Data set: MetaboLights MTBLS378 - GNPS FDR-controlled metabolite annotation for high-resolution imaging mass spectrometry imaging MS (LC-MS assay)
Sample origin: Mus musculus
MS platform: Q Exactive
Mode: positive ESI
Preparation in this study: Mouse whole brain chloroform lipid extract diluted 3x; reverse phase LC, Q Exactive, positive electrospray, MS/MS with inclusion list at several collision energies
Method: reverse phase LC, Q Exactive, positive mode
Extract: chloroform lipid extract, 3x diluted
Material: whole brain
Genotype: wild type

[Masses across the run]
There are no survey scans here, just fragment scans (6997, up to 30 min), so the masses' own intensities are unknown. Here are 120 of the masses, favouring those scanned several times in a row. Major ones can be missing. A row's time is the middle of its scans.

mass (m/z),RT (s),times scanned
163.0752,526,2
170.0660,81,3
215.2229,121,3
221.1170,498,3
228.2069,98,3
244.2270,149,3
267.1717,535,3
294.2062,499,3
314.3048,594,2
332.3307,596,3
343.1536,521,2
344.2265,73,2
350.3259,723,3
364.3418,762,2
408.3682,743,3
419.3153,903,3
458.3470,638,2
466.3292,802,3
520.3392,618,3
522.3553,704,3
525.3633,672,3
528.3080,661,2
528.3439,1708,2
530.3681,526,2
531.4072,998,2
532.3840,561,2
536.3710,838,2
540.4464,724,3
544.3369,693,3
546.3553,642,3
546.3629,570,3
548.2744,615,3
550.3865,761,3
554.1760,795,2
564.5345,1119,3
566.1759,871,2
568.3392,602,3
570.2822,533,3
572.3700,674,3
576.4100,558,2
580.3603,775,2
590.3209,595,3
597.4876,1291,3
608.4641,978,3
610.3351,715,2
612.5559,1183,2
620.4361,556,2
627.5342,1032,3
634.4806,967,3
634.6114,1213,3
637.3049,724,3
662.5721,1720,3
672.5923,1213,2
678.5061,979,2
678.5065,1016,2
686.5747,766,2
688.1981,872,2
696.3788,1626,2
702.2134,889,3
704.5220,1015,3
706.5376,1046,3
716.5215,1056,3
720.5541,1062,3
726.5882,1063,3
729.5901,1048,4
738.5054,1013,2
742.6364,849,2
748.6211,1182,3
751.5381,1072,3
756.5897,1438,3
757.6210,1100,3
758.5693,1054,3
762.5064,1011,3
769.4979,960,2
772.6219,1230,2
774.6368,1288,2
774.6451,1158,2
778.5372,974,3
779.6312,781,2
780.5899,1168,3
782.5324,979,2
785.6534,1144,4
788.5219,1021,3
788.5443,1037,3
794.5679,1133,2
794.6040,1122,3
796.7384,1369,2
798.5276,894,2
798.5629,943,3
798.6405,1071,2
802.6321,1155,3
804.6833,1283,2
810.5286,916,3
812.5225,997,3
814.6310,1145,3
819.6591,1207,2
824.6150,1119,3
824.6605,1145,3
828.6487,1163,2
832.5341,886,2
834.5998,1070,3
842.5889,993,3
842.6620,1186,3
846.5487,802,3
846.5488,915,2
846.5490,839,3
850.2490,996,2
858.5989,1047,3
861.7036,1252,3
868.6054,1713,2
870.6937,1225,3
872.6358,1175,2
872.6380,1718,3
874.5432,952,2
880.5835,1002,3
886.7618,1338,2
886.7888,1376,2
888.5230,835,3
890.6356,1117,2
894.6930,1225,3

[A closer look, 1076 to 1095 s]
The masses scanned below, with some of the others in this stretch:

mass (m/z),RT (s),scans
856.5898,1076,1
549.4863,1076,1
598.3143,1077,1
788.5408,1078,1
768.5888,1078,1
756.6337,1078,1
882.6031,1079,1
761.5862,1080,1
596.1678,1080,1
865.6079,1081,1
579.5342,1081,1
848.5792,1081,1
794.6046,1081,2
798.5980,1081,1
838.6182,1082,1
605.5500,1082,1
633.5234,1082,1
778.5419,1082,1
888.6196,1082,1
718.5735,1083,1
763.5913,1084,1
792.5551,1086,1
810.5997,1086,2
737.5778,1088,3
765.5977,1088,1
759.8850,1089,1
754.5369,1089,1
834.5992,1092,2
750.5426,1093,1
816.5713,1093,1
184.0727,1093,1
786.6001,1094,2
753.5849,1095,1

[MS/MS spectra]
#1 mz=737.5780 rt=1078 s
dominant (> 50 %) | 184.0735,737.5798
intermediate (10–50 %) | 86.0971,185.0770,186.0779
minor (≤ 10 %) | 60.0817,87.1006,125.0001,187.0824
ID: Formula candidates: C39H82N2O8P+, score 0.17. Low-mass fragments fit 86.0971 C5H12N+.

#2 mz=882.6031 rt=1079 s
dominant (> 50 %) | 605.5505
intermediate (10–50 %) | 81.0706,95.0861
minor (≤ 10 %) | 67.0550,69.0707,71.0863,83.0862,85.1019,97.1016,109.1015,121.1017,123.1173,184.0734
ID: Level 3: PI 36:1 | C45H85O13P | [M+NH4]+. Sum composition; the individual chains are not resolved.
Annotated peaks:
67.0550: C5H7+
69.0707: C5H9+
71.0863: C5H11+
81.0706: C6H9+
83.0862: C6H11+
85.1019: C6H13+
95.0861: C7H11+
97.1016: C7H13+
109.1015: C8H13+
605.5505: C39H73O4+

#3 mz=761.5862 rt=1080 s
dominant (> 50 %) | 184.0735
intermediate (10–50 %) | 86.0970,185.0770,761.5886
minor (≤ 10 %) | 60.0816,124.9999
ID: Probably PC 34:1, C42H82NO8P, as [M+H]+. What was isolated is the M+1 isotope of that ion.

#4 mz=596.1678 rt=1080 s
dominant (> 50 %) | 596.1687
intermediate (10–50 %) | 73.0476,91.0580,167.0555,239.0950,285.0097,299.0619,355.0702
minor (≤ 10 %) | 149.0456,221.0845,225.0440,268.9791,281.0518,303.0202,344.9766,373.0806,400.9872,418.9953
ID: Reads as siloxane background ion.

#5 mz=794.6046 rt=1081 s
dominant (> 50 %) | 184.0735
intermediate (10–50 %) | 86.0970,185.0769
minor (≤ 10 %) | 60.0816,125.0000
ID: [M+H]+ of PC O-38:5, C46H84NO7P (rule-based lipid annotation). Only the total of carbons and double bonds is known.
Annotated peaks:
86.0970: C5H12N+
125.0000: C2H6O4P+

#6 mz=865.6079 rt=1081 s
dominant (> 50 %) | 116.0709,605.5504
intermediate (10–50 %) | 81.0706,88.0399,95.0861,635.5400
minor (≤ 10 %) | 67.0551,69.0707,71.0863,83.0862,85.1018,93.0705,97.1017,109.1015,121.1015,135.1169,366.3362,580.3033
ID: Tentative composition C48H86N2O9P+. Another ion of the same compound would help confirm this.
Annotated peaks:
67.0551: C5H7+
69.0707: C5H9+
71.0863: C5H11+
81.0706: C6H9+
83.0862: C6H11+
85.1018: C6H13+
88.0399: C3H6NO2+
95.0861: C7H11+
97.1017: C7H13+
109.1015: C8H13+
116.0709: C5H10NO2+
121.1015: C9H13+
580.3033: C30H47NO8P+

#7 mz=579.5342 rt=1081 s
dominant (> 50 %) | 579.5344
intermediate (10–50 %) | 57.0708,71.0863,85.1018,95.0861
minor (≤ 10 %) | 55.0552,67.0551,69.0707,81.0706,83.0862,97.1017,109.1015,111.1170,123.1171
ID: C37H71O4+; most likely C37H72O5 as [M+H-H2O]+. No structure assigned. Likely class: Glycerolipids.
Annotated peaks:
55.0552: C4H7+
57.0708: C4H9+
67.0551: C5H7+
69.0707: C5H9+
71.0863: C5H11+
81.0706: C6H9+
83.0862: C6H11+
85.1018: C6H13+
95.0861: C7H11+
97.1017: C7H13+
109.1015: C8H13+
111.1170: C8H15+
123.1171: C9H15+
579.5344: C37H71O4+ precursor

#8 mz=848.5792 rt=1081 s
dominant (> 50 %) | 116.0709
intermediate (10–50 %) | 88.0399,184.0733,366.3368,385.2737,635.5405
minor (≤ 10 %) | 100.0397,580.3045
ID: Low-mass fragments fit 116.0709 C5H10NO2+, 100.0397 C4H6NO2+, 88.0399 C3H6NO2+.

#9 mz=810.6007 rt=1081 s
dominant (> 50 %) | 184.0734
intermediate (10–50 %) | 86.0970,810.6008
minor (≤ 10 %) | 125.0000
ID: Lipid: PC 38:4 (C46H84NO8P, [M+H]+). Sum composition; the individual chains are not resolved.
Annotated peaks:
86.0970: C5H12N+
125.0000: C2H6O4P+
810.6008: C46H85NO8P+ precursor

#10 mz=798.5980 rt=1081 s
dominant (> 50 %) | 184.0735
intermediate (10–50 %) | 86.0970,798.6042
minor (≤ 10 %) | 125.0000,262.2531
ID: Composition C45H85NO8P+; not identified further. Likely class: Glycerophospholipids.
Annotated peaks:
86.0970: C5H12N+
125.0000: C2H6O4P+
262.2531: C18H32N+
798.6042: C45H85NO8P+ precursor

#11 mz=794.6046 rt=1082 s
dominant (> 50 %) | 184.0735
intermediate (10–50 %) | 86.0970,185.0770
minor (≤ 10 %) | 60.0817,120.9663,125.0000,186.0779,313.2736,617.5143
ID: [M+H]+ of PC O-38:5, C46H84NO7P (rule-based lipid annotation).
Annotated peaks:
86.0970: C5H12N+
125.0000: C2H6O4P+

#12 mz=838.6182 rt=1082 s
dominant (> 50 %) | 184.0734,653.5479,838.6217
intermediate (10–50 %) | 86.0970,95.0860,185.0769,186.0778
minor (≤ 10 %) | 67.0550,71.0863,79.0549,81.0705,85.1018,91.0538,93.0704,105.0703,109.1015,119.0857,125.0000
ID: Low-mass fragments fit 119.0857 C9H11+, 109.1015 C8H13+, 105.0703 C8H9+, 95.0860 C7H11+, 93.0704 C7H9+, 86.0970 C5H12N+, 85.1018 C6H13+, 81.0705 C6H9+, 79.0549 C6H7+, 71.0863 C5H11+, 67.0550 C5H7+.

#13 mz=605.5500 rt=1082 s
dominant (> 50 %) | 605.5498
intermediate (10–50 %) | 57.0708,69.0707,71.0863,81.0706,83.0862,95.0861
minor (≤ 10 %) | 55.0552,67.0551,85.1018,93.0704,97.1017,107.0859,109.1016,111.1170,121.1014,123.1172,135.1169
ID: C39H73O4+; most likely C39H74O5 as [M+H-H2O]+. No structure assigned. Likely class: Glycerolipids.
Annotated peaks:
55.0552: C4H7+
57.0708: C4H9+
67.0551: C5H7+
69.0707: C5H9+
71.0863: C5H11+
81.0706: C6H9+
83.0862: C6H11+
85.1018: C6H13+
93.0704: C7H9+
95.0861: C7H11+
97.1017: C7H13+
107.0859: C8H11+
109.1016: C8H13+
111.1170: C8H15+
121.1014: C9H13+
123.1172: C9H15+
135.1169: C10H15+
605.5498: C39H73O4+ precursor

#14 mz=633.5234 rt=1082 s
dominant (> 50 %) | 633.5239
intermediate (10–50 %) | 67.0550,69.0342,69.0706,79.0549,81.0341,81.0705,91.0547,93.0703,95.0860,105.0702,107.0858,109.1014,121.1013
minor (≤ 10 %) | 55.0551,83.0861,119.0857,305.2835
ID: Formula candidates: C43H69O3+, score 0.85. Top candidate: [M+H]+ of C43H68O3. If C43H69O3+: fragments: 121.1013 C9H13+, 119.0857 C9H11+, 109.1014 C8H13+, 107.0858 C8H11+, 105.0702 C8H9+, 95.0860 C7H11+, 93.0703 C7H9+, 91.0547 C7H7+, 83.0861 C6H11+, 81.0705 C6H9+, 81.0341 C5H5O+, 79.0549 C6H7+, 69.0706 C5H9+, 69.0342 C4H5O+, 67.0550 C5H7+, 55.0551 C4H7+.

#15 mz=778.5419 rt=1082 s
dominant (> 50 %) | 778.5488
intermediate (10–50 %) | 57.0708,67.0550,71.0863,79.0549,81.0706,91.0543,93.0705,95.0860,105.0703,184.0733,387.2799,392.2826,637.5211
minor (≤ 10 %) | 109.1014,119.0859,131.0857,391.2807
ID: Low-mass fragments fit 131.0857 C10H11+, 119.0859 C9H11+, 109.1014 C8H13+, 105.0703 C8H9+, 95.0860 C7H11+, 93.0705 C7H9+, 91.0543 C7H7+, 81.0706 C6H9+, 79.0549 C6H7+, 71.0863 C5H11+, 67.0550 C5H7+, 57.0708 C4H9+. Commonly read as 91.0543 (benzyl or tropylium), though other structures fit.

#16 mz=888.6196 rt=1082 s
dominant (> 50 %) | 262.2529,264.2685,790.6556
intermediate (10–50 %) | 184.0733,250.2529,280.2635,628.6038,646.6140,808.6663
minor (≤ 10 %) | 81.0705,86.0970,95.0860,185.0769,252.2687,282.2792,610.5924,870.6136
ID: Tentatively the lipid SHexCer 42:3;O2 (C48H89NO11S, [M+H]+).
Annotated peaks:
252.2687: C17H34N+
262.2529: C18H32N+
264.2685: C18H34N+
280.2635: C18H34NO+
282.2792: C18H36NO+
628.6038: C42H78NO2+
646.6140: C42H80NO3+
808.6663: C48H90NO8+ (SO3 lost)

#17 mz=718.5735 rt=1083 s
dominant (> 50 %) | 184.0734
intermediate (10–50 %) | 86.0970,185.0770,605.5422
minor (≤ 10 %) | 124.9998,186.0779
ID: Lipid: PC O-32:1 (C40H80NO7P, [M+H]+).
Annotated peaks:
86.0970: C5H12N+
124.9998: C2H6O4P+

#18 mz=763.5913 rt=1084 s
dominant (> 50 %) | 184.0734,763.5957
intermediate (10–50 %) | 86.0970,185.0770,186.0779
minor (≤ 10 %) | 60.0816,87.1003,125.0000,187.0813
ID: Tentative composition C41H84N2O8P+.
Annotated peaks:
86.0970: C5H12N+
125.0000: C2H6O4P+
763.5957: C41H84N2O8P+ precursor

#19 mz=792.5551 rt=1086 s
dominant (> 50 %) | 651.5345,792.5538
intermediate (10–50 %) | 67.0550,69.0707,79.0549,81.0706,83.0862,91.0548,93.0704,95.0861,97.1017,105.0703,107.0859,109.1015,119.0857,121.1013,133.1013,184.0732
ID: Tentative composition C45H79NO8P+. Likely class: Glycerophospholipids.
Annotated peaks:
67.0550: C5H7+
69.0707: C5H9+
79.0549: C6H7+
81.0706: C6H9+
83.0862: C6H11+
91.0548: C7H7+
93.0704: C7H9+
95.0861: C7H11+
97.1017: C7H13+
105.0703: C8H9+
107.0859: C8H11+
109.1015: C8H13+
119.0857: C9H11+
121.1013: C9H13+
133.1013: C10H13+
792.5538: C45H79NO8P+ precursor

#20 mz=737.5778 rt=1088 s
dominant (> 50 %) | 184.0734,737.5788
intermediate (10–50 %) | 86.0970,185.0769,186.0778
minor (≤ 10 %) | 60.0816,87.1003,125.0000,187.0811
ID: Formula candidates: C39H82N2O8P+, score 0.09. Low-mass fragments fit 86.0970 C5H12N+.

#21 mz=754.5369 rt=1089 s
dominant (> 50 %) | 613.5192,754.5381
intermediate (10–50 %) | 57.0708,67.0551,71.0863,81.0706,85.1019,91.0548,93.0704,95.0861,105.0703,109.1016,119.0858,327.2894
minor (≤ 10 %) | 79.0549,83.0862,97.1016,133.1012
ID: Fragments are those of a phosphatidylethanolamine. Mass fits PE 37:4, C42H76NO8P, as [M+H]+.
Annotated peaks:
57.0708: C4H9+
67.0551: C5H7+
71.0863: C5H11+
79.0549: C6H7+
81.0706: C6H9+
83.0862: C6H11+
85.1019: C6H13+
91.0548: C7H7+
93.0704: C7H9+
95.0861: C7H11+
97.1016: C7H13+
105.0703: C8H9+
109.1016: C8H13+
119.0858: C9H11+
133.1012: C10H13+
327.2894: C20H39O3+
613.5192: C40H69O4+
754.5381: C42H77NO8P+ precursor

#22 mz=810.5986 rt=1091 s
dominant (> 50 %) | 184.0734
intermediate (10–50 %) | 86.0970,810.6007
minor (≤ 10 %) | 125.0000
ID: phosphatidylcholine; PC 38:4; C46H84NO8P; [M+H]+. Sum composition; the individual chains are not resolved.
Annotated peaks:
86.0970: C5H12N+
125.0000: C2H6O4P+
810.6007: C46H85NO8P+ precursor

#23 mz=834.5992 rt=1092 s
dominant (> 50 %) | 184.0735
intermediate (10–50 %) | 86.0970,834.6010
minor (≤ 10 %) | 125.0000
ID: PC 40:6, C48H84NO8P, [M+H]+; phosphatidylcholine by its class-specific fragments. Sum composition; the individual chains are not resolved.
Annotated peaks:
86.0970: C5H12N+
125.0000: C2H6O4P+
834.6010: C48H85NO8P+ precursor

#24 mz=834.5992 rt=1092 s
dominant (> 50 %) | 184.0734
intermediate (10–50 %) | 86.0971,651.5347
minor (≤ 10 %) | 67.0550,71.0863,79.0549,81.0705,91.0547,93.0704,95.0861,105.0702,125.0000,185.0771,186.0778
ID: Level 3: PC 40:6 | C48H84NO8P | [M+H]+.
Annotated peaks:
71.0863: C5H11+
81.0705: C6H9+
86.0971: C5H12N+
91.0547: C7H7+
95.0861: C7H11+
125.0000: C2H6O4P+

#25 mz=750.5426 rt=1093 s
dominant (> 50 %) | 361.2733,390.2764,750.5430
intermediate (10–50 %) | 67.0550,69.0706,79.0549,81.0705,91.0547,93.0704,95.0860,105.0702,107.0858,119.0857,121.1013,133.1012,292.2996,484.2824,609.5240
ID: Composition C43H77NO7P+; not identified further. Likely class: Glycerophospholipids.
Annotated peaks:
67.0550: C5H7+
69.0706: C5H9+
79.0549: C6H7+
81.0705: C6H9+
91.0547: C7H7+
93.0704: C7H9+
95.0860: C7H11+
105.0702: C8H9+
107.0858: C8H11+
119.0857: C9H11+
121.1013: C9H13+
133.1012: C10H13+
484.2824: C25H43NO6P+
750.5430: C43H77NO7P+ precursor

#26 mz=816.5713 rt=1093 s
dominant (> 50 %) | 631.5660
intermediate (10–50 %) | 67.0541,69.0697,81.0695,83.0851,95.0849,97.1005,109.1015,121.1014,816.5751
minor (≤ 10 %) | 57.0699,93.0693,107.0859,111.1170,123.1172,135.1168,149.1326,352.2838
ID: Level 3: PS 38:2 | C44H82NO10P | [M+H]+.
Annotated peaks:
57.0699: C4H9+
67.0541: C5H7+
69.0697: C5H9+
81.0695: C6H9+
83.0851: C6H11+
93.0693: C7H9+
107.0859: C8H11+
109.1015: C8H13+
111.1170: C8H15+
121.1014: C9H13+
123.1172: C9H15+
135.1168: C10H15+
149.1326: C11H17+
631.5660: C41H75O4+
816.5751: C44H83NO10P+ precursor

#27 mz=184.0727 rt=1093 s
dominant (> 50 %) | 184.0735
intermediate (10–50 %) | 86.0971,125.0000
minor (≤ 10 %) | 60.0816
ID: Composition C5H15NO4P+; not identified further. Possibly formed in the source.
Annotated peaks:
60.0816: C3H10N+
86.0971: C5H12N+ (H3PO4 lost)
125.0000: C2H6O4P+ (C3H9N lost)

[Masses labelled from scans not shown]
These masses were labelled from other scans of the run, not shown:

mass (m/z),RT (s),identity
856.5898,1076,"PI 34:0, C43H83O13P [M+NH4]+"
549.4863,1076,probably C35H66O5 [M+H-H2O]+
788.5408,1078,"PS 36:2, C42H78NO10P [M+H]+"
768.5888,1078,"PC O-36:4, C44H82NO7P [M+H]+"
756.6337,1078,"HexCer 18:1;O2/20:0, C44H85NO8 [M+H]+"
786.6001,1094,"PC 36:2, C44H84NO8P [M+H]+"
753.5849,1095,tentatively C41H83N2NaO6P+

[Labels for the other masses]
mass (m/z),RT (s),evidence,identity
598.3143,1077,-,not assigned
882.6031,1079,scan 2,"PI 36:1, C45H85O13P [M+NH4]+"
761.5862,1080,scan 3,perhaps an isotope peak of C42H83NO8P+
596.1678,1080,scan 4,probably a siloxane background ion
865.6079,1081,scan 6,tentatively C48H86N2O9P+
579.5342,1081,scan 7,probably C37H72O5 [M+H-H2O]+
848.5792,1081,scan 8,not assigned
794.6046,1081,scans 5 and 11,"PC O-38:5, C46H84NO7P [M+H]+"
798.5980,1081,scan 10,C45H85NO8P+
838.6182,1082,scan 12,not assigned
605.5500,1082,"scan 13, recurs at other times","probably C39H74O5 [M+H-H2O]+ (perhaps background, or a peak's tail)"
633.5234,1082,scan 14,not assigned
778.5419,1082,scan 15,not assigned
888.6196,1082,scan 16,"tentatively SHexCer 42:3;O2, C48H89NO11S [M+H]+"
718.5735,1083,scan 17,"PC O-32:1, C40H80NO7P [M+H]+"
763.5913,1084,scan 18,tentatively C41H84N2O8P+
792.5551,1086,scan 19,tentatively C45H79NO8P+
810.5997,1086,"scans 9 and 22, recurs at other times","PC 38:4, C46H84NO8P [M+H]+ (perhaps background, or a peak's tail)"
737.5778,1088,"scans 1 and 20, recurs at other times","not assigned (perhaps background, or a peak's tail)"
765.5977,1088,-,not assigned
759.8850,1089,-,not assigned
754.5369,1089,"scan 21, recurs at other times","PE 37:4, C42H76NO8P [M+H]+ (perhaps background, or a peak's tail)"
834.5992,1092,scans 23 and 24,"PC 40:6, C48H84NO8P [M+H]+"
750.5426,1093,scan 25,C43H77NO7P+
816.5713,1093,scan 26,"PS 38:2, C44H82NO10P [M+H]+"
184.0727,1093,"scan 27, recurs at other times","C5H15NO4P+ (perhaps background, or a peak's tail)"